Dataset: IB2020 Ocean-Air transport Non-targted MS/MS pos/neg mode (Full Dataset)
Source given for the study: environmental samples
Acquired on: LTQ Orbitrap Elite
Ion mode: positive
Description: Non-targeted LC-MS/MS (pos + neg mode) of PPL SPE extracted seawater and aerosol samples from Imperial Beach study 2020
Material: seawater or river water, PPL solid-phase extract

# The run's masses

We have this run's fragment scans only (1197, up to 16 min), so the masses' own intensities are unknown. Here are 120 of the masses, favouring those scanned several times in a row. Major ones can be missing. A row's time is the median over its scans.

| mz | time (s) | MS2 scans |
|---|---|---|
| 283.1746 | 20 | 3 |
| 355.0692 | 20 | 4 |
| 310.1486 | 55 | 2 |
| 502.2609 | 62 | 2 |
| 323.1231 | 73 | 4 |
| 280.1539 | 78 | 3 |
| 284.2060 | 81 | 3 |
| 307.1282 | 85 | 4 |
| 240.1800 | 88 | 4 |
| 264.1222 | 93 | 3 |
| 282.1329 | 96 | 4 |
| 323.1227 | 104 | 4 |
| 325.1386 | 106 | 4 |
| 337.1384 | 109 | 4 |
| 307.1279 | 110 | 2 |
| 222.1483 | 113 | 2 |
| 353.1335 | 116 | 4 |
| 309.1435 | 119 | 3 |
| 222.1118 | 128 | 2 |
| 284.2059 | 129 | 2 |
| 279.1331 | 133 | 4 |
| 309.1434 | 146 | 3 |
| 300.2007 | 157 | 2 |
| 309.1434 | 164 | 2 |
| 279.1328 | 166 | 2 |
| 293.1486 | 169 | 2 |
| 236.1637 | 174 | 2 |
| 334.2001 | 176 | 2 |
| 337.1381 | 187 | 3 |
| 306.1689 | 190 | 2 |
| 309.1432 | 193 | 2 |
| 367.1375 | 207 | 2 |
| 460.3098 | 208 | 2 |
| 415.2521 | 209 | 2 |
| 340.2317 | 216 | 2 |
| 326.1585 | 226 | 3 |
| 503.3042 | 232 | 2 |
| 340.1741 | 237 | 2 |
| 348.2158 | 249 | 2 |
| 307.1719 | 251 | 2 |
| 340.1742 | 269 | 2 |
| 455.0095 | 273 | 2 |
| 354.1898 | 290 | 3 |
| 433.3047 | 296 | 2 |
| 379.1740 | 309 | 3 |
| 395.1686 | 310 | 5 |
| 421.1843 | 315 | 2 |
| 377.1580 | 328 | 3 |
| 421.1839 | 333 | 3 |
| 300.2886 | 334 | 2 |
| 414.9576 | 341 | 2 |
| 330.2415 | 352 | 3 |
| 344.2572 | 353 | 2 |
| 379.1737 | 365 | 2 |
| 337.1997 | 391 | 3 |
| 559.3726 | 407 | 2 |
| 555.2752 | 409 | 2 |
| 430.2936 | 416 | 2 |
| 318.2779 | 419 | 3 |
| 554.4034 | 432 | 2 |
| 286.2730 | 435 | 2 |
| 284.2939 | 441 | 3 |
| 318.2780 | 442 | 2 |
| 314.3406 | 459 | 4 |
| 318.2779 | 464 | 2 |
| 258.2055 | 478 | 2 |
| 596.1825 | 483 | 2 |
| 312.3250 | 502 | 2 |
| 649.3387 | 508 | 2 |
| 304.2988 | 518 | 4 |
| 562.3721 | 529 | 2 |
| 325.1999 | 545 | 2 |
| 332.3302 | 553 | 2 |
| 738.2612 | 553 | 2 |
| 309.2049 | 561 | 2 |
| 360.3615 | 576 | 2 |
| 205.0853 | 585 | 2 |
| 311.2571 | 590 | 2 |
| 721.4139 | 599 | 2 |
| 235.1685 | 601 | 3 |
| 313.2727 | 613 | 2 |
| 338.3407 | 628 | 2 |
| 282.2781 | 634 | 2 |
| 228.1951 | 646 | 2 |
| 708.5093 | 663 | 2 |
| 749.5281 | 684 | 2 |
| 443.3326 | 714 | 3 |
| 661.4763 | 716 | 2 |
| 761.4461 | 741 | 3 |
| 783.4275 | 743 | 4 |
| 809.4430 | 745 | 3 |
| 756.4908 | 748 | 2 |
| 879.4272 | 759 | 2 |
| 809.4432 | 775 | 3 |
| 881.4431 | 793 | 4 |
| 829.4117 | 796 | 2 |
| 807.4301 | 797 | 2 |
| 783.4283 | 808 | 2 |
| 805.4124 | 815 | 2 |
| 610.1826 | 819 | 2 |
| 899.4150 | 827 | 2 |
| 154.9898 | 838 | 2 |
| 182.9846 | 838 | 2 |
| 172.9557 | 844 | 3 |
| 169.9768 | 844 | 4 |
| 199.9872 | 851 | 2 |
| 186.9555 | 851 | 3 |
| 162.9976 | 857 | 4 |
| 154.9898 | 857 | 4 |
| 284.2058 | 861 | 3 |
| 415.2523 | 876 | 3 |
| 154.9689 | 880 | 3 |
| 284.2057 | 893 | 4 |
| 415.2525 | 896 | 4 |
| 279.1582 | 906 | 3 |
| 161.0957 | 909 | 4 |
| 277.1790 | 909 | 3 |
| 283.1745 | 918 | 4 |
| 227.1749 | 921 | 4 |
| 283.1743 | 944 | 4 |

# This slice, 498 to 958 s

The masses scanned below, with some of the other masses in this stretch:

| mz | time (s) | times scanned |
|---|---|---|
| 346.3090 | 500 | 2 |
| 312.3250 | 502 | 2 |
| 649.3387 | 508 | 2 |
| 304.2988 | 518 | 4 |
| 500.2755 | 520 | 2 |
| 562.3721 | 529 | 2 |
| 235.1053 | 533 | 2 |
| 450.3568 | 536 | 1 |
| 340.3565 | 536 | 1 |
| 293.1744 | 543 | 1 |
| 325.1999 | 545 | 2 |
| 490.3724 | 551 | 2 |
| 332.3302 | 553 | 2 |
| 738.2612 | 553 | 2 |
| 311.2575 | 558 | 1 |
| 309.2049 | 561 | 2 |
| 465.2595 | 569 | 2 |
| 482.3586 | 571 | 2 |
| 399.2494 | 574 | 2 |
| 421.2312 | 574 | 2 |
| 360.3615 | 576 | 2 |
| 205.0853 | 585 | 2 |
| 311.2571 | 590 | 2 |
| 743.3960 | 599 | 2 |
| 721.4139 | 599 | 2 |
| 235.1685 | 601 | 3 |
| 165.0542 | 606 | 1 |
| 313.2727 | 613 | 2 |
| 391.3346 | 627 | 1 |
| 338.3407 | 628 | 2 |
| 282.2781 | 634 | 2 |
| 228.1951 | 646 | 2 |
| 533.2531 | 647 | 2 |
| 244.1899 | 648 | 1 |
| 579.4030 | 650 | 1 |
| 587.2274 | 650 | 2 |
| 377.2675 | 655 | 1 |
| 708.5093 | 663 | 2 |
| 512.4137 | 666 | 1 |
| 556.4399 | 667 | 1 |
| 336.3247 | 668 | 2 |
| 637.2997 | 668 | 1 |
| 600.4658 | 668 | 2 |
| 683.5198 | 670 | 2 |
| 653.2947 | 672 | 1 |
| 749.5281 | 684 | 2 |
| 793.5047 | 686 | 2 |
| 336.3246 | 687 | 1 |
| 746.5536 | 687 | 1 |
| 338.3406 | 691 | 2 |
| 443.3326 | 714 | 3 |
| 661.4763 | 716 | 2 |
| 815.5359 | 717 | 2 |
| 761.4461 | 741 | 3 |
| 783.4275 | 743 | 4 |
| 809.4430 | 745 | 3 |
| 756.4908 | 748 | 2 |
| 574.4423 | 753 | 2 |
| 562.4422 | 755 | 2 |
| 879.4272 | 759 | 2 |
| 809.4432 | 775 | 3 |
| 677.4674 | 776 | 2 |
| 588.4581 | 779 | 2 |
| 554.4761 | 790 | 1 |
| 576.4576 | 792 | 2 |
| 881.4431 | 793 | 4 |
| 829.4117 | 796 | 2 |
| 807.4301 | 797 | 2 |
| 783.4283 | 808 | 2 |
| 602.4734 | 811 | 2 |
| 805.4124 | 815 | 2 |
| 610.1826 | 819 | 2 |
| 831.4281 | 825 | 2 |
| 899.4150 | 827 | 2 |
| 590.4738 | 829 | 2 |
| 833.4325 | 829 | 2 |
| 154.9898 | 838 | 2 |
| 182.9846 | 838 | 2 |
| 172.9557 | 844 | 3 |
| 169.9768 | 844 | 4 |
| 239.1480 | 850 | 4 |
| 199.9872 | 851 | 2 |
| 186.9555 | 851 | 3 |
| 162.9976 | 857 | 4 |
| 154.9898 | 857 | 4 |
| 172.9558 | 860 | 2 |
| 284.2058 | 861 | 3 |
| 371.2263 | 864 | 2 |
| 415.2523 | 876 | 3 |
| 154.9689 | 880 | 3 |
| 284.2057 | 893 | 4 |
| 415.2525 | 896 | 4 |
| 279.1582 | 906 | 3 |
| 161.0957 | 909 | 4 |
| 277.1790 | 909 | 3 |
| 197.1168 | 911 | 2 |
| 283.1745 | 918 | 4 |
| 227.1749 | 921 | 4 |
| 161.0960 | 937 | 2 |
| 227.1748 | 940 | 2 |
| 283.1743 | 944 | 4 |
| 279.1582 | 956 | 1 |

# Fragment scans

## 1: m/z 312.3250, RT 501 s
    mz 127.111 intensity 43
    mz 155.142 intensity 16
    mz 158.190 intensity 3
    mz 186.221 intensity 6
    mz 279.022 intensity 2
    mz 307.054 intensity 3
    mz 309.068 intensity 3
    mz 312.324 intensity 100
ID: The ion is C20H42NO+. This scan alone may not settle the call. (p = 0.98).
Peak assignments: m/z 127.111 C8H15O+ | m/z 155.142 C10H19O+ | m/z 186.221 C12H28N+ | m/z 312.324 C20H42NO+ (precursor)

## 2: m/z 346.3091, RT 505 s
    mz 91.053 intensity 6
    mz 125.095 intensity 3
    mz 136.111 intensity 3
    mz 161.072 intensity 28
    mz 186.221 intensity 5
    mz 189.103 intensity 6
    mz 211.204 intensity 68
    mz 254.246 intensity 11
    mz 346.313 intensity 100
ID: Small ions: 136.111 C9H14N+, 91.053 C7H7+.

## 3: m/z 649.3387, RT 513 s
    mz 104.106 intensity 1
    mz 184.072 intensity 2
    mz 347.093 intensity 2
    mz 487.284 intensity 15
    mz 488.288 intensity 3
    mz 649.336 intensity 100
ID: C29H54NaO14+; most likely C29H54O14 as [M+Na]+. No structure assigned. (p = 0.97).
Peak assignments: m/z 347.093 C12H20NaO10+ | m/z 487.284 C23H44NaO9+ | m/z 649.336 C29H54NaO14+ (precursor)

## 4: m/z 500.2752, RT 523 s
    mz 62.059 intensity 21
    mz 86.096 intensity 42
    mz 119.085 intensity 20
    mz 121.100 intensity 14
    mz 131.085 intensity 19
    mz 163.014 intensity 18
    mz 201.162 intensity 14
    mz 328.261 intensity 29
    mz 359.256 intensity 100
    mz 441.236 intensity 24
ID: The ion is C25H43NO7P+. (p = 0.99).
Peak assignments: m/z 62.059 C2H8NO+ | m/z 86.096 C5H12N+ | m/z 119.085 C9H11+ | m/z 121.100 C9H13+ | m/z 131.085 C10H11+ | m/z 163.014 C5H8O4P+ | m/z 201.162 C15H21+ | m/z 328.261 C22H34NO+ | m/z 359.256 C23H35O3+ | m/z 441.236 C23H38O6P+

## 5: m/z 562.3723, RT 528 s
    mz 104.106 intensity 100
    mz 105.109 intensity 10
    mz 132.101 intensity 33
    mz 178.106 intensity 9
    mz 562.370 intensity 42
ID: Likely LDGCC 22:6, CCC=CCC=CCC=CCC=CCC=CCC=CCCC(=O)OCC(O)COC(OCC[N+](C)(C)C)C(=O)[O-] or a close isomer (C32H51NO7, [M+H]+). (p = 0.80).
Peak assignments: m/z 104.106 C5H14NO+ | m/z 132.101 C6H14NO2+ | m/z 178.106 C7H16NO4+ | m/z 562.370 C32H52NO7+ (precursor)

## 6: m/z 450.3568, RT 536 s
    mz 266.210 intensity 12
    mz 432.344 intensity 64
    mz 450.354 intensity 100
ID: The ion is C27H48NO4+. (p = 1.00).
Peak assignments: m/z 266.210 C16H28NO2+ | m/z 432.344 C27H46NO3+ | m/z 450.354 C27H48NO4+ (precursor)

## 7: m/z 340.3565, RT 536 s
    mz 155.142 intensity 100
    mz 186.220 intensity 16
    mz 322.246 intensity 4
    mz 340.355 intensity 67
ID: The ion is C22H46NO+. (p = 1.00).
Peak assignments: m/z 155.142 C10H19O+ | m/z 186.220 C12H28N+ | m/z 340.355 C22H46NO+ (precursor)

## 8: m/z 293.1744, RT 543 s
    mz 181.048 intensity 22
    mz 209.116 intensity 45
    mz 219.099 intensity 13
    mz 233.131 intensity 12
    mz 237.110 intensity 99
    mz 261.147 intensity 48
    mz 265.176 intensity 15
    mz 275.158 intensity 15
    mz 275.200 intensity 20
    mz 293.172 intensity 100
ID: C17H25O4+; most likely C17H24O4 as [M+H]+. No structure assigned. (p = 0.76).
Peak assignments: m/z 181.048 C9H9O4+ | m/z 209.116 C12H17O3+ | m/z 219.099 C13H15O3+ | m/z 237.110 C13H17O4+ | m/z 261.147 C16H21O3+ | m/z 293.172 C17H25O4+ (precursor)

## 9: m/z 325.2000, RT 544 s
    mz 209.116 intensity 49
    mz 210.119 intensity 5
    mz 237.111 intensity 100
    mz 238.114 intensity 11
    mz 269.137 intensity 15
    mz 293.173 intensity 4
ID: C18H29O5+; most likely C18H28O5 as [M+H]+. No structure assigned. (p = 0.82).
Peak assignments: m/z 209.116 C12H17O3+ | m/z 237.111 C13H17O4+ | m/z 269.137 C14H21O5+ | m/z 293.173 C17H25O4+

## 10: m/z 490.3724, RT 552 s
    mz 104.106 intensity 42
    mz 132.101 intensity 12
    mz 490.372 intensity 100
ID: Likely LDGCC 16:0, CCCCCCCCCCCCCCCC(=O)OCC(O)COC(OCC[N+](C)(C)C)C(=O)[O-] or a close isomer (C26H51NO7, [M+H]+). (p = 0.84).
Peak assignments: m/z 104.106 C5H14NO+ | m/z 132.101 C6H14NO2+ | m/z 490.372 C26H52NO7+ (precursor)

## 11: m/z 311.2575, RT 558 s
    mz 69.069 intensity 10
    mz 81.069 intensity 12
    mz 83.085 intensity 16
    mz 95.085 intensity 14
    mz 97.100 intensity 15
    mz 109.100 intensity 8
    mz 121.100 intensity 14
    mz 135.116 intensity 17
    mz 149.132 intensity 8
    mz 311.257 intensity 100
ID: The ion is C19H35O3+. (p = 1.00). Class: Glycerolipids.
Peak assignments: m/z 69.069 C5H9+ | m/z 81.069 C6H9+ | m/z 83.085 C6H11+ | m/z 95.085 C7H11+ | m/z 97.100 C7H13+ | m/z 109.100 C8H13+ | m/z 121.100 C9H13+ | m/z 135.116 C10H15+ | m/z 149.132 C11H17+ | m/z 311.257 C19H35O3+ (precursor)

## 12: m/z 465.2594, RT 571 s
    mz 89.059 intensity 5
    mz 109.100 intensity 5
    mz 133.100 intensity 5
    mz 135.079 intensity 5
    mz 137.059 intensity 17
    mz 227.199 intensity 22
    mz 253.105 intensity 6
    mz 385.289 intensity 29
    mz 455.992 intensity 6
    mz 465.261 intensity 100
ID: Small ions: 135.079 C9H11O+, 133.100 C10H13+, 109.100 C8H13+, 89.059 C4H9O2+. Commonly read as 89.059 (polyethylene glycol unit), though other structures fit.

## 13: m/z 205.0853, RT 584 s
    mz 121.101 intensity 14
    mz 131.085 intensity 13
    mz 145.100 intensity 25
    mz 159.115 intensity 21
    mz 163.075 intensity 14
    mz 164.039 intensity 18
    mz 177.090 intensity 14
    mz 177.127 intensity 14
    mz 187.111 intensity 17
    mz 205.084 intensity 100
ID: The ion is C12H13O3+. May be an in-source fragment.

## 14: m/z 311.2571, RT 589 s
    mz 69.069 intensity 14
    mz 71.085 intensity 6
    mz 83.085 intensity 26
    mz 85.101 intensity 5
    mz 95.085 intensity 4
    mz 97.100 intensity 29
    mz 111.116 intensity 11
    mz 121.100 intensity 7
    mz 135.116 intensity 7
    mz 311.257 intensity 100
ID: C19H35O3+; most likely C19H36O4 as [M+H-H2O]+. No structure assigned. (p = 0.87). Class: Glycerolipids.
Peak assignments: m/z 69.069 C5H9+ | m/z 71.085 C5H11+ | m/z 83.085 C6H11+ | m/z 85.101 C6H13+ | m/z 95.085 C7H11+ | m/z 97.100 C7H13+ | m/z 111.116 C8H15+ | m/z 121.100 C9H13+ | m/z 135.116 C10H15+ | m/z 311.257 C19H35O3+ (precursor)

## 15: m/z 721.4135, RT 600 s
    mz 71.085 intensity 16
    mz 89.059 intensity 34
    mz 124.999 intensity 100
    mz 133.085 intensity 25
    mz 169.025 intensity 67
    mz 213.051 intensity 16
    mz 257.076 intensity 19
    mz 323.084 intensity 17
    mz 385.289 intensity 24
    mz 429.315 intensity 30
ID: Small ions: 133.085 C6H13O3+, 89.059 C4H9O2+, 71.085 C5H11+. Commonly read as 133.085 (polyethylene glycol unit), 89.059 (polyethylene glycol unit), though other structures fit.

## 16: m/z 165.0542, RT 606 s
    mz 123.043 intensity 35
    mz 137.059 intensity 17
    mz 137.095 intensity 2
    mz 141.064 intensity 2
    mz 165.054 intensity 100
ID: The ion is C9H9O3+. (p = 1.00).
Peak assignments: m/z 123.043 C7H7O2+ | m/z 137.059 C8H9O2+ | m/z 165.054 C9H9O3+ (precursor)

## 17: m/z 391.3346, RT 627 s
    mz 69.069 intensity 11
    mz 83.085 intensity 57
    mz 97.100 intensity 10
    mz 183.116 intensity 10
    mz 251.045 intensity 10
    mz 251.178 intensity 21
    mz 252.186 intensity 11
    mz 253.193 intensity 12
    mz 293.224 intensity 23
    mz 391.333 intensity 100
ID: The ion is C29H43+. (p = 0.99). Class: Steroids and steroid derivatives.
Peak assignments: m/z 69.069 C5H9+ | m/z 83.085 C6H11+ | m/z 97.100 C7H13+ | m/z 183.116 C14H15+ | m/z 251.178 C19H23+ | m/z 252.186 C19H24+• | m/z 253.193 C19H25+ | m/z 293.224 C22H29+ | m/z 391.333 C29H43+ (precursor)
Possible structures for C29H46O2 [M+H-2H2O]+ (probability): CCC(C=CC(C)C1CC=C2C3=C(CCC21C)C1(C)CCC(O)CC1(O)CC3)C(C)C 0.10 | not listed 0.90

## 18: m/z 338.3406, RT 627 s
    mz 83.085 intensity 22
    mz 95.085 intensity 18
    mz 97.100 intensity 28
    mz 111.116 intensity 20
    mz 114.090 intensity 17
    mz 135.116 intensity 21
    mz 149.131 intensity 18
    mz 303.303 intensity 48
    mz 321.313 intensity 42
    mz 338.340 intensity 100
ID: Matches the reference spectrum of FA 22:1 amide: C22H43NO, ion [M+H]+.
Peak assignments: m/z 83.085 C6H11+ | m/z 95.085 C7H11+ | m/z 97.100 C7H13+ | m/z 111.116 C8H15+ | m/z 114.090 C6H12NO+ | m/z 135.116 C10H15+ | m/z 149.131 C11H17+ | m/z 303.303 C22H39+ | m/z 321.313 C22H41O+ | m/z 338.340 C22H44NO+ (precursor)

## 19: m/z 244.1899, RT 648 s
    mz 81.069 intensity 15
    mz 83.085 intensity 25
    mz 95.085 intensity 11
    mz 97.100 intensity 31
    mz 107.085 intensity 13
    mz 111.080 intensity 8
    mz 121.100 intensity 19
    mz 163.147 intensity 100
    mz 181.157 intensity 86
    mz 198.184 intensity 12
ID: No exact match. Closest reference: Brassylic acid, O=C(O)CCCCCCCCCCCC(=O)O ([M+H]+ 245.1747), shifted by -0.9840 (+HN -O). Ion C13H26NO3+, neutral C13H25NO3. The formula is firmer than the structure.
Peak assignments: m/z 81.069 C6H9+ | m/z 83.085 C6H11+ | m/z 95.085 C7H11+ | m/z 97.100 C7H13+ | m/z 107.085 C8H11+ | m/z 111.080 C7H11O+ | m/z 121.100 C9H13+ | m/z 163.147 C12H19+ | m/z 181.157 C12H21O+ | m/z 198.184 C12H24NO+

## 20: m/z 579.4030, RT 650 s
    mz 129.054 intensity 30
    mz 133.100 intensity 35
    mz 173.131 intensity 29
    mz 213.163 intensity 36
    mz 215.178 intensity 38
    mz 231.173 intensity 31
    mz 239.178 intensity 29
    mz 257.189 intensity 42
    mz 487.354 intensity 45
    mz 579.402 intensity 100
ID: Precursor ion composition C37H55O5+; no structure assigned.
Peak assignments: m/z 129.054 C6H9O3+ | m/z 133.100 C10H13+ | m/z 173.131 C13H17+ | m/z 213.163 C16H21+ | m/z 215.178 C16H23+ | m/z 231.173 C16H23O+ | m/z 239.178 C18H23+ | m/z 257.189 C18H25O+ | m/z 487.354 C34H47O2+ | m/z 579.402 C37H55O5+ (precursor)

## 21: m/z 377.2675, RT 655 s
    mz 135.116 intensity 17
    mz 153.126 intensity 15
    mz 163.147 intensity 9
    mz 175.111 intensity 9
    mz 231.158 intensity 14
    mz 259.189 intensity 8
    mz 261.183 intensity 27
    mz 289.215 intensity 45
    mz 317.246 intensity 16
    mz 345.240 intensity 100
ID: The ion is C23H37O4+. (p = 0.99).
Peak assignments: m/z 135.116 C10H15+ | m/z 153.126 C10H17O+ | m/z 163.147 C12H19+ | m/z 175.111 C12H15O+ | m/z 231.158 C12H23O4+ | m/z 259.189 C14H27O4+ | m/z 261.183 C17H25O2+ | m/z 289.215 C19H29O2+ | m/z 317.246 C21H33O2+ | m/z 345.240 C22H33O3+

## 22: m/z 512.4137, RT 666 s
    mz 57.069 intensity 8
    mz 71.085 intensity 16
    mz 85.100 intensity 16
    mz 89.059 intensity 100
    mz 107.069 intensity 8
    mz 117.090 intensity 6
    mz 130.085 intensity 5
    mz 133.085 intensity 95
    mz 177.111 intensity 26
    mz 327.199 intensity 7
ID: The ion is C26H58NO8+. (p = 0.99).
Peak assignments: m/z 57.069 C4H9+ | m/z 71.085 C5H11+ | m/z 85.100 C6H13+ | m/z 89.059 C4H9O2+ | m/z 107.069 C4H11O3+ | m/z 117.090 C6H13O2+ | m/z 133.085 C6H13O3+ | m/z 177.111 C8H17O4+ | m/z 327.199 C14H31O8+

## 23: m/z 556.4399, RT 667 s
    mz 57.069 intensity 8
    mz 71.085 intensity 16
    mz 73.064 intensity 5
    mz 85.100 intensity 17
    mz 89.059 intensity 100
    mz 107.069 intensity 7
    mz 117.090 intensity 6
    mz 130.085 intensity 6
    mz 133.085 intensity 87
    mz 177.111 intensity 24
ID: The ion is C28H62NO9+. (p = 1.00). Class: Organooxygen compounds.
Peak assignments: m/z 57.069 C4H9+ | m/z 71.085 C5H11+ | m/z 73.064 C4H9O+ | m/z 85.100 C6H13+ | m/z 89.059 C4H9O2+ | m/z 107.069 C4H11O3+ | m/z 117.090 C6H13O2+ | m/z 133.085 C6H13O3+ | m/z 177.111 C8H17O4+

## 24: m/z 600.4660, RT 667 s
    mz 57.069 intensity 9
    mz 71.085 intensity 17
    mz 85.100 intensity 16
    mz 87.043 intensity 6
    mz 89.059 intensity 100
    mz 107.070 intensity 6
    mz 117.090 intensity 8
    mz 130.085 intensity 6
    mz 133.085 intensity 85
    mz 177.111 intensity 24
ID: The ion is C30H66NO10+. (p = 1.00). Class: Organooxygen compounds.
Peak assignments: m/z 57.069 C4H9+ | m/z 71.085 C5H11+ | m/z 85.100 C6H13+ | m/z 87.043 C4H7O2+ | m/z 89.059 C4H9O2+ | m/z 107.070 C4H11O3+ | m/z 117.090 C6H13O2+ | m/z 133.085 C6H13O3+ | m/z 177.111 C8H17O4+

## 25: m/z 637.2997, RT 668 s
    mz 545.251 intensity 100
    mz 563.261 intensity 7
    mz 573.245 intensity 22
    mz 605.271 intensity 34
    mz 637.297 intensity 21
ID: C37H41N4O6+; most likely C37H40N4O6 as [M+H]+. No structure assigned. (p = 0.98). Class: Tetrapyrroles and derivatives.
Peak assignments: m/z 545.251 C34H33N4O3+ | m/z 563.261 C34H35N4O4+ | m/z 573.245 C35H33N4O4+ | m/z 605.271 C36H37N4O5+ | m/z 637.297 C37H41N4O6+ (precursor)
Possible structures for C37H40N4O6 [M+H]+ (probability): C=Cc1c(C)c2cc3nc(c(CC(=O)OC)c4nc(cc5[nH]c(cc1[nH]2)c(C)c5CC)C(C)=C4C(=O)OC)C(=CCC(=O)OC)C3C 0.26 | C=Cc1c(C)c2cc3nc(c(CCC(=O)OC)c4nc(cc5[nH]c(cc1[nH]2)c(C)c5CC)C(C)=C4C(=O)OC)C(CCC(=O)O)=C3C 0.03 | not listed 0.71

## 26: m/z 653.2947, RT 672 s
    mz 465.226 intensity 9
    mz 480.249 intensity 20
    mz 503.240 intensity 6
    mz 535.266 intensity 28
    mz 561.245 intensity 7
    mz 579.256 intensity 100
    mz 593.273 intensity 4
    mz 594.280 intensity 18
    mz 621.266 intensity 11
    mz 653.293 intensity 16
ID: C37H41N4O7+; most likely C37H40N4O7 as [M+H]+. No structure assigned. (p = 0.96). Class: Tetrapyrroles and derivatives.
Peak assignments: m/z 561.245 C34H33N4O4+ | m/z 579.256 C34H35N4O5+ | m/z 593.273 C35H37N4O5+ | m/z 621.266 C36H37N4O6+ | m/z 653.293 C37H41N4O7+ (precursor)
Possible structures for C37H40N4O7 [M+H]+ (probability): C=Cc1c(C)c2cc3nc(c4c5nc(cc6[nH]c(cc1[nH]2)c(C)c6CC)C(C)=C5C(=O)OC4(OC)C(=O)OC)C(CCC(=O)OC)C3C 0.30 | C=Cc1c2[nH]c(c1C)C=C1N=C(C(=C(O)C(=O)OC)C3=NC(=CC4=NC(=C2)C(C)=C4CC)C(C)=C3C(=O)OC)C(CCC(=O)OC)C1C 0.24 | CCC1=C(C=O)c2cc3[nH]c(cc4nc(c5c6[nH]c(cc1n2)c(C)c6C(=O)C5(OC)C(=O)OC)C(CCC(=O)OC)C4C)c(C)c3CC (in silico) 0.03 | not listed 0.43

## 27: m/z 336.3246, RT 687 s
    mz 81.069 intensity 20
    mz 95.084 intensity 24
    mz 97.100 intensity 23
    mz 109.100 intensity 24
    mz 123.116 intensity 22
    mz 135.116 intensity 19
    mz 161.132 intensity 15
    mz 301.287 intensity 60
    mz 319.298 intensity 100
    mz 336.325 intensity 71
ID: The ion is C22H42NO+. (p = 0.99).
Peak assignments: m/z 81.069 C6H9+ | m/z 95.084 C7H11+ | m/z 97.100 C7H13+ | m/z 109.100 C8H13+ | m/z 123.116 C9H15+ | m/z 135.116 C10H15+ | m/z 161.132 C12H17+ | m/z 301.287 C22H37+ | m/z 319.298 C22H39O+ | m/z 336.325 C22H42NO+ (precursor)

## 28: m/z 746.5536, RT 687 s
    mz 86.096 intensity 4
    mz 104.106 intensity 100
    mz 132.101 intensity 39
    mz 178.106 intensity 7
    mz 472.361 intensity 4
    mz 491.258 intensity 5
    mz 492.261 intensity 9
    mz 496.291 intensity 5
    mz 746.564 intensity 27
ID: C44H76NO8+; most likely C44H75NO8 as [M+H]+. No structure assigned. (p = 0.98). Class: Glycerolipids.
Peak assignments: m/z 86.096 C5H12N+ | m/z 104.106 C5H14NO+ | m/z 132.101 C6H14NO2+ | m/z 178.106 C7H16NO4+ | m/z 472.361 C26H50NO6+

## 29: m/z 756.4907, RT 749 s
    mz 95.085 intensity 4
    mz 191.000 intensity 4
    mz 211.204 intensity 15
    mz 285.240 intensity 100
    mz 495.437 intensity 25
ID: The fragments point to sulfoquinovosyldiacylglycerol: SQDG 14:0_14:0, C37H70O12S, [M+NH4]+.
Peak assignments: m/z 95.085 C7H11+ | m/z 191.000 C6H7O5S+ | m/z 211.204 C14H27O+ | m/z 285.240 C17H33O3+ | m/z 495.437 C31H59O4+

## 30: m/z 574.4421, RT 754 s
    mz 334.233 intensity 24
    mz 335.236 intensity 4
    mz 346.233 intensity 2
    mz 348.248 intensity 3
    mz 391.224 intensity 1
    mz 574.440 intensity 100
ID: C33H61NNaO5+; most likely C33H61NO5 as [M+Na]+. No structure assigned. (p = 0.99).
Peak assignments: m/z 334.233 C18H33NNaO3+ | m/z 346.233 C19H33NNaO3+ | m/z 348.248 C19H35NNaO3+ | m/z 574.440 C33H61NNaO5+ (precursor)
Possible structures for C33H61NO5 [M+Na]+ (probability): CC(C)CCCCCCCC=CCCC(=O)OC(CCCCCCCCCCC(C)C)CC(=O)NCC(=O)O 0.24 | 2-[8-[(Z)-pentadec-9-enoyl]oxyhexadecanoylamino]acetic acid, CCCCCC=CCCCCCCCC(=O)OC(CCCCCCCC)CCCCCCC(=O)NCC(=O)O 0.13 | not listed 0.63

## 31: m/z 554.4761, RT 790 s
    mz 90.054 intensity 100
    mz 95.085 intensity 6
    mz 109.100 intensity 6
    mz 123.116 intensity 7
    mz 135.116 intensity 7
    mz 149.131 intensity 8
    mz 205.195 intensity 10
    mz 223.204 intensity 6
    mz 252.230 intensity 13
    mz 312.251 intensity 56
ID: C33H64NO5+; most likely C33H63NO5 as [M+H]+. No structure assigned. (p = 0.97).
Peak assignments: m/z 90.054 C3H8NO2+ | m/z 95.085 C7H11+ | m/z 109.100 C8H13+ | m/z 123.116 C9H15+ | m/z 135.116 C10H15+ | m/z 149.131 C11H17+ | m/z 223.204 C15H27O+ | m/z 252.230 C16H30NO+ | m/z 312.251 C18H34NO3+
Possible structures for C33H63NO5 [M+H]+ (probability): COC(=O)CNC(=O)CC(CCCCCCCCCC(C)C)OC(=O)CCCCCCCCCCCC(C)C (in silico) 0.21 | not listed 0.79

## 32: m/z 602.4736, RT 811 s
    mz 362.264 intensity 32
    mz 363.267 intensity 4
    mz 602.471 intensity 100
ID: C35H65NNaO5+; most likely C35H65NO5 as [M+Na]+. No structure assigned. (p = 0.99). Class: Carboxylic acids and derivatives.
Peak assignments: m/z 362.264 C20H37NNaO3+ | m/z 602.471 C35H65NNaO5+ (precursor)
Possible structures for C35H65NO5 [M+Na]+ (probability): COC(=O)CNC(=O)CC(CCCCCCCCCCCC(C)C)OC(=O)CCC=CCCCCCCCC(C)C 0.13 | 2-[9-[(Z)-pentadec-9-enoyl]oxyoctadecanoylamino]acetic acid, CCCCCC=CCCCCCCCC(=O)OC(CCCCCCCCC)CCCCCCCC(=O)NCC(=O)O 0.12 | CC(C)CCCCCCCC=CCCC(=O)OC(CCCCCCCCCCCCC(C)C)CC(=O)NCC(=O)O (in silico) 0.07 | not listed 0.68

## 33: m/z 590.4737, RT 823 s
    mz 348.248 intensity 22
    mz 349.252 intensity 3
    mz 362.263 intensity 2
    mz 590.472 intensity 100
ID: C34H65NNaO5+; most likely C34H65NO5 as [M+Na]+. No structure assigned. (p = 0.99). Class: Carboxylic acids and derivatives.
Peak assignments: m/z 348.248 C19H35NNaO3+ | m/z 362.263 C20H37NNaO3+ | m/z 590.472 C34H65NNaO5+ (precursor)

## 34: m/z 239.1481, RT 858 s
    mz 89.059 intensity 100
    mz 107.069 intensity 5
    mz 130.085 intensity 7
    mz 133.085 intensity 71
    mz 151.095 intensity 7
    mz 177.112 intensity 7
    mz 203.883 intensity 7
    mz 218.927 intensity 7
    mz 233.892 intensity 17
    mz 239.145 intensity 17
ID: The ion is C10H23O6+. (p = 1.00). Class: Organooxygen compounds. May be an in-source fragment.
Peak assignments: m/z 89.059 C4H9O2+ | m/z 107.069 C4H11O3+ | m/z 133.085 C6H13O3+ | m/z 151.095 C6H15O4+ | m/z 177.112 C8H17O4+ | m/z 239.145 C10H23O6+ (precursor)

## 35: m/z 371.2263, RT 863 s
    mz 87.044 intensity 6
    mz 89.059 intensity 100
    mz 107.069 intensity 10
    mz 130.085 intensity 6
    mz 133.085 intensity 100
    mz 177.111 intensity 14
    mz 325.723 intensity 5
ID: Octaethylene glycol, OCCOCCOCCOCCOCCOCCOCCOCCO or a close isomer (C16H34O9, [M+H]+). (p = 0.93). Class: Organooxygen compounds.
Peak assignments: m/z 87.044 C4H7O2+ | m/z 89.059 C4H9O2+ | m/z 107.069 C4H11O3+ | m/z 133.085 C6H13O3+ | m/z 177.111 C8H17O4+
Possible structures for C16H34O9 [M+H]+ (probability): Octaethylene glycol, OCCOCCOCCOCCOCCOCCOCCOCCO 0.46 | not listed 0.54

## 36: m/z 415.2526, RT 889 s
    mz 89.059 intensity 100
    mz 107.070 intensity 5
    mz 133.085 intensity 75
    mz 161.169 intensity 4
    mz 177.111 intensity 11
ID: Nonaethylene glycol, OCCOCCOCCOCCOCCOCCOCCOCCOCCO or a close isomer (C18H38O10, [M+H]+). (p = 0.92). Class: Organooxygen compounds.
Peak assignments: m/z 89.059 C4H9O2+ | m/z 107.070 C4H11O3+ | m/z 133.085 C6H13O3+ | m/z 177.111 C8H17O4+
Possible structures for C18H38O10 [M+H]+ (probability): Nonaethylene glycol, OCCOCCOCCOCCOCCOCCOCCOCCOCCO 0.45 | not listed 0.55

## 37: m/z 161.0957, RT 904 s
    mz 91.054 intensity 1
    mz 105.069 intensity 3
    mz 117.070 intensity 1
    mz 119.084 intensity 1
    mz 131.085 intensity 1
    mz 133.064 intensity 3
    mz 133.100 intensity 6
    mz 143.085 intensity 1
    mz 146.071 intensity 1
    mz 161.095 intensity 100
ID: The ion is C11H13O+. (p = 1.00).
Peak assignments: m/z 91.054 C7H7+ | m/z 105.069 C8H9+ | m/z 117.070 C9H9+ | m/z 119.084 C9H11+ | m/z 131.085 C10H11+ | m/z 133.064 C9H9O+ | m/z 133.100 C10H13+ | m/z 143.085 C11H11+ | m/z 146.071 C10H10O+• | m/z 161.095 C11H13O+ (precursor)

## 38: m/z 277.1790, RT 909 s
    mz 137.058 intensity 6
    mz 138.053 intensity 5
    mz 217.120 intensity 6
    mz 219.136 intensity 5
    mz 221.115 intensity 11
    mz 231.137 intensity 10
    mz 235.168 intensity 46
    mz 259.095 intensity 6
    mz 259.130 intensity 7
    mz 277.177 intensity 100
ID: The ion is C17H25O3+. (p = 0.99).
Peak assignments: m/z 137.058 C8H9O2+ | m/z 217.120 C14H17O2+ | m/z 219.136 C14H19O2+ | m/z 221.115 C13H17O3+ | m/z 231.137 C15H19O2+ | m/z 235.168 C15H23O2+ | m/z 277.177 C17H25O3+ (precursor)
Possible structures for C17H24O3 [M+H]+ (probability): (2,6-ditert-butyl-4-formylphenyl) acetate, CC(=O)Oc1c(C(C)(C)C)cc(C=O)cc1C(C)(C)C 0.09 | 1-(3,5-ditert-butyl-4-hydroxyphenyl)propane-1,2-dione, CC(=O)C(=O)c1cc(C(C)(C)C)c(O)c(C(C)(C)C)c1 0.06 | (2,4-ditert-butyl-6-formylphenyl) acetate, CC(=O)Oc1c(C=O)cc(C(C)(C)C)cc1C(C)(C)C 0.04 | 3,5-Di-tert-butyl-4-hydroxycinnamic acid, (E)-, CC(C)(C)c1cc(C=CC(=O)O)cc(C(C)(C)C)c1O 0.04 | not listed 0.77

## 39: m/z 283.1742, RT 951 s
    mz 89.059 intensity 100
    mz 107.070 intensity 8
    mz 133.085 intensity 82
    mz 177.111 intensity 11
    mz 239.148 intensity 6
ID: The ion is C12H27O7+. (p = 1.00). Class: Organooxygen compounds. May be an in-source fragment.
Peak assignments: m/z 89.059 C4H9O2+ | m/z 107.070 C4H11O3+ | m/z 133.085 C6H13O3+ | m/z 177.111 C8H17O4+ | m/z 239.148 C10H23O6+

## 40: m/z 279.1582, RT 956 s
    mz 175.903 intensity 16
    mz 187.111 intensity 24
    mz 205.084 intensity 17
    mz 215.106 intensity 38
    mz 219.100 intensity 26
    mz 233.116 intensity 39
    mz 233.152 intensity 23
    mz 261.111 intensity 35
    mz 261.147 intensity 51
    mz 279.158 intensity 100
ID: The ion is C16H23O4+. (p = 1.00).
Peak assignments: m/z 187.111 C13H15O+ | m/z 205.084 C12H13O3+ | m/z 215.106 C14H15O2+ | m/z 219.100 C13H15O3+ | m/z 233.116 C14H17O3+ | m/z 233.152 C15H21O2+ | m/z 261.147 C16H21O3+ | m/z 279.158 C16H23O4+ (precursor)

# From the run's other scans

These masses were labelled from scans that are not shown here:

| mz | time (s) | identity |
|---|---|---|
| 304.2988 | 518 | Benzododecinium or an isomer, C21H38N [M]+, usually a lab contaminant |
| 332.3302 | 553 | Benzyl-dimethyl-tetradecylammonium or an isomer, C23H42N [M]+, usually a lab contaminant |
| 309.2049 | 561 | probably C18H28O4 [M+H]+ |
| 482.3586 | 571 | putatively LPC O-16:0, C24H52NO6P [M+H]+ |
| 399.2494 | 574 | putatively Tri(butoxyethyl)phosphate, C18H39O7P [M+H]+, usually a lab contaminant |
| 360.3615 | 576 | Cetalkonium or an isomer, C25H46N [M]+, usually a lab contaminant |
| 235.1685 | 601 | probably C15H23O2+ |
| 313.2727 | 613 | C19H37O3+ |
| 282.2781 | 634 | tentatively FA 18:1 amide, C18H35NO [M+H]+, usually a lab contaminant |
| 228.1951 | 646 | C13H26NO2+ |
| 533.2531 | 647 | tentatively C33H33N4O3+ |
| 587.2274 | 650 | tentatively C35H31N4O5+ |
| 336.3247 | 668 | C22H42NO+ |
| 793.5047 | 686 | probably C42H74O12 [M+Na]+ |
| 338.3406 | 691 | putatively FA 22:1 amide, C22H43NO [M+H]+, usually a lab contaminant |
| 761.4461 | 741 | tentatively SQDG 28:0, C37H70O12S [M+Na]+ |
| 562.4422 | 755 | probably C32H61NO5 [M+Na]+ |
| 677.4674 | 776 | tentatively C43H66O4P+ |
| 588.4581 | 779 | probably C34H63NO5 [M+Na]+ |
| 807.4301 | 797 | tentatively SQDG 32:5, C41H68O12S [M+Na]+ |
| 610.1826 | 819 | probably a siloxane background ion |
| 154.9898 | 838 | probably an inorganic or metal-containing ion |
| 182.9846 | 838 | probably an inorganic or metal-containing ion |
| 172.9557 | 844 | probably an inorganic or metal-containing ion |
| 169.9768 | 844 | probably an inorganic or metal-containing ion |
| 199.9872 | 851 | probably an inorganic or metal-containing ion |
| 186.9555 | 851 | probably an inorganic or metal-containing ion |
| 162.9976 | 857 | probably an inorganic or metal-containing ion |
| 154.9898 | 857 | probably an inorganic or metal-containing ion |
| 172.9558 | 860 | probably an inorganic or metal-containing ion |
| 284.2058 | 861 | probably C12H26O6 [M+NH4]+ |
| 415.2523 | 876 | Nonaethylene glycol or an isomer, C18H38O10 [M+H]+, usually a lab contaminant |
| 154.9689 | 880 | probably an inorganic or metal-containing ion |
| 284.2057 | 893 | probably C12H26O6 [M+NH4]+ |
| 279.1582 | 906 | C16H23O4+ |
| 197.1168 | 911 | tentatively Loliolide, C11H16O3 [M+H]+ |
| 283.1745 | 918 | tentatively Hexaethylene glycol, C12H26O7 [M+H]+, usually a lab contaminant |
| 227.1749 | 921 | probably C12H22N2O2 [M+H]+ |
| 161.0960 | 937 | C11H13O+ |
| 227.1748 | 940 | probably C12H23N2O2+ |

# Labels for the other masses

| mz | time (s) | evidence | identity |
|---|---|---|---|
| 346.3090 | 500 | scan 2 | unassigned |
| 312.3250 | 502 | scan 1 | probably C20H42NO+ |
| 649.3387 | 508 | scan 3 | probably C29H54O14 [M+Na]+ |
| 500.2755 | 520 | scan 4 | C25H43NO7P+ |
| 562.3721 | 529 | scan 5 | likely LDGCC 22:6 or an isomer, C32H51NO7 [M+H]+ |
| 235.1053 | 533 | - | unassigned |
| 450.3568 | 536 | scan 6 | C27H48NO4+ |
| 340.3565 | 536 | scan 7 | C22H46NO+ |
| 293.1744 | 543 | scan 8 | probably C17H24O4 [M+H]+ |
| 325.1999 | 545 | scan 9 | probably C18H28O5 [M+H]+ |
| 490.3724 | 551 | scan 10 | likely LDGCC 16:0 or an isomer, C26H51NO7 [M+H]+ |
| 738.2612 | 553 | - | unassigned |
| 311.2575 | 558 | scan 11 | C19H35O3+ |
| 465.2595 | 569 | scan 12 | unassigned |
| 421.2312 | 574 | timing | probably [M+Na]+ of the molecule that gives 399.2494 (putatively Tri(butoxyethyl)phosphate), usually a lab contaminant |
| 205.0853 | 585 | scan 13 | probably C12H13O3+ |
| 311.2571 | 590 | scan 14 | probably C19H36O4 [M+H-H2O]+ |
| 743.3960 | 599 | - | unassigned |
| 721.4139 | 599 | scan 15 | unassigned |
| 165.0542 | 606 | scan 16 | C9H9O3+ |
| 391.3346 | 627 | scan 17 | C29H43+ |
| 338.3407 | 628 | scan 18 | putatively FA 22:1 amide, C22H43NO [M+H]+, usually a lab contaminant |
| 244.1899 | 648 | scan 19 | probably C13H25NO3 [M+H]+ |
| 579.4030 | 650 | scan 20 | C37H55O5+ |
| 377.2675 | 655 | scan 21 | C23H37O4+ |
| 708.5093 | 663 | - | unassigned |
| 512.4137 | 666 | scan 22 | C26H58NO8+ |
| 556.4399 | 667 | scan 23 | C28H62NO9+ |
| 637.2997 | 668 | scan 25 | probably C37H40N4O6 [M+H]+ |
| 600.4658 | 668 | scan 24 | C30H66NO10+ |
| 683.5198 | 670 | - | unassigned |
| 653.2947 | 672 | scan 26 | probably C37H40N4O7 [M+H]+ |
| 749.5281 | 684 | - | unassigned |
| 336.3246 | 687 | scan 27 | C22H42NO+ |
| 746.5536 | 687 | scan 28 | probably C44H75NO8 [M+H]+ |
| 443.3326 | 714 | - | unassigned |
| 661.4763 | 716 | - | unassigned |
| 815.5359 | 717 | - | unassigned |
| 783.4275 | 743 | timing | probably [M+2Na-H]+ of the molecule that gives 756.4908 (SQDG 14:0_14:0) |
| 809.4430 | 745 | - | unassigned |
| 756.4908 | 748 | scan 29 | SQDG 14:0_14:0, C37H70O12S [M+NH4]+ |
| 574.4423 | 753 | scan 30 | probably C33H61NO5 [M+Na]+ |
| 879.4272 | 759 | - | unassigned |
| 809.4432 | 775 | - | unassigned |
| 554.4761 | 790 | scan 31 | probably C33H63NO5 [M+H]+ |
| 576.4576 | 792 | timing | probably [M+Na]+ of the molecule that gives 554.4761 (C33H63NO5) |
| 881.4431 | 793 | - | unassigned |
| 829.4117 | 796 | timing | probably [M+2Na-H]+ of the molecule that gives 807.4301 (tentatively SQDG 32:5) |
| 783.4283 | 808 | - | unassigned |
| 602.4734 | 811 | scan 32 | probably C35H65NO5 [M+Na]+ |
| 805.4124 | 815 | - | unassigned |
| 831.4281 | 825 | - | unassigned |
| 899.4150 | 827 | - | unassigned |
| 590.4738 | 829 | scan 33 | probably C34H65NO5 [M+Na]+ |
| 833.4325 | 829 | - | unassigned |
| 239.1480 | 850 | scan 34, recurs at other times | C10H23O6+ (perhaps background, or a peak's tail) |
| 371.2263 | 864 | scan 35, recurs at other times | Octaethylene glycol or an isomer, C16H34O9 [M+H]+, usually a lab contaminant (perhaps background, or a peak's tail) |
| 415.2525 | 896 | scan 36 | Nonaethylene glycol or an isomer, C18H38O10 [M+H]+, usually a lab contaminant |
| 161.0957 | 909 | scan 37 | C11H13O+ |
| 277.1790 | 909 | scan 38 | C17H25O3+ |
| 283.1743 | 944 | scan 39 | C12H27O7+ |
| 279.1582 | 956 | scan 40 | C16H23O4+ |

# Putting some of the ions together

- At 574 s, 2 masses probably come from one molecule, putatively Tri(butoxyethyl)phosphate (C18H39O7P), usually a lab contaminant: 399.2494 [M+H]+ and 421.2312 [M+Na]+.
- At 748 s, 2 masses probably come from one molecule, SQDG 14:0_14:0 (C37H70O12S): 756.4908 [M+NH4]+ and 783.4275 [M+2Na-H]+.
- At 790 s, 2 masses probably come from one molecule, C33H63NO5: 554.4761 [M+H]+ and 576.4576 [M+Na]+.
- At 797 s, 2 masses probably come from one molecule, tentatively SQDG 32:5 (C41H68O12S): 807.4301 [M+Na]+ and 829.4117 [M+2Na-H]+.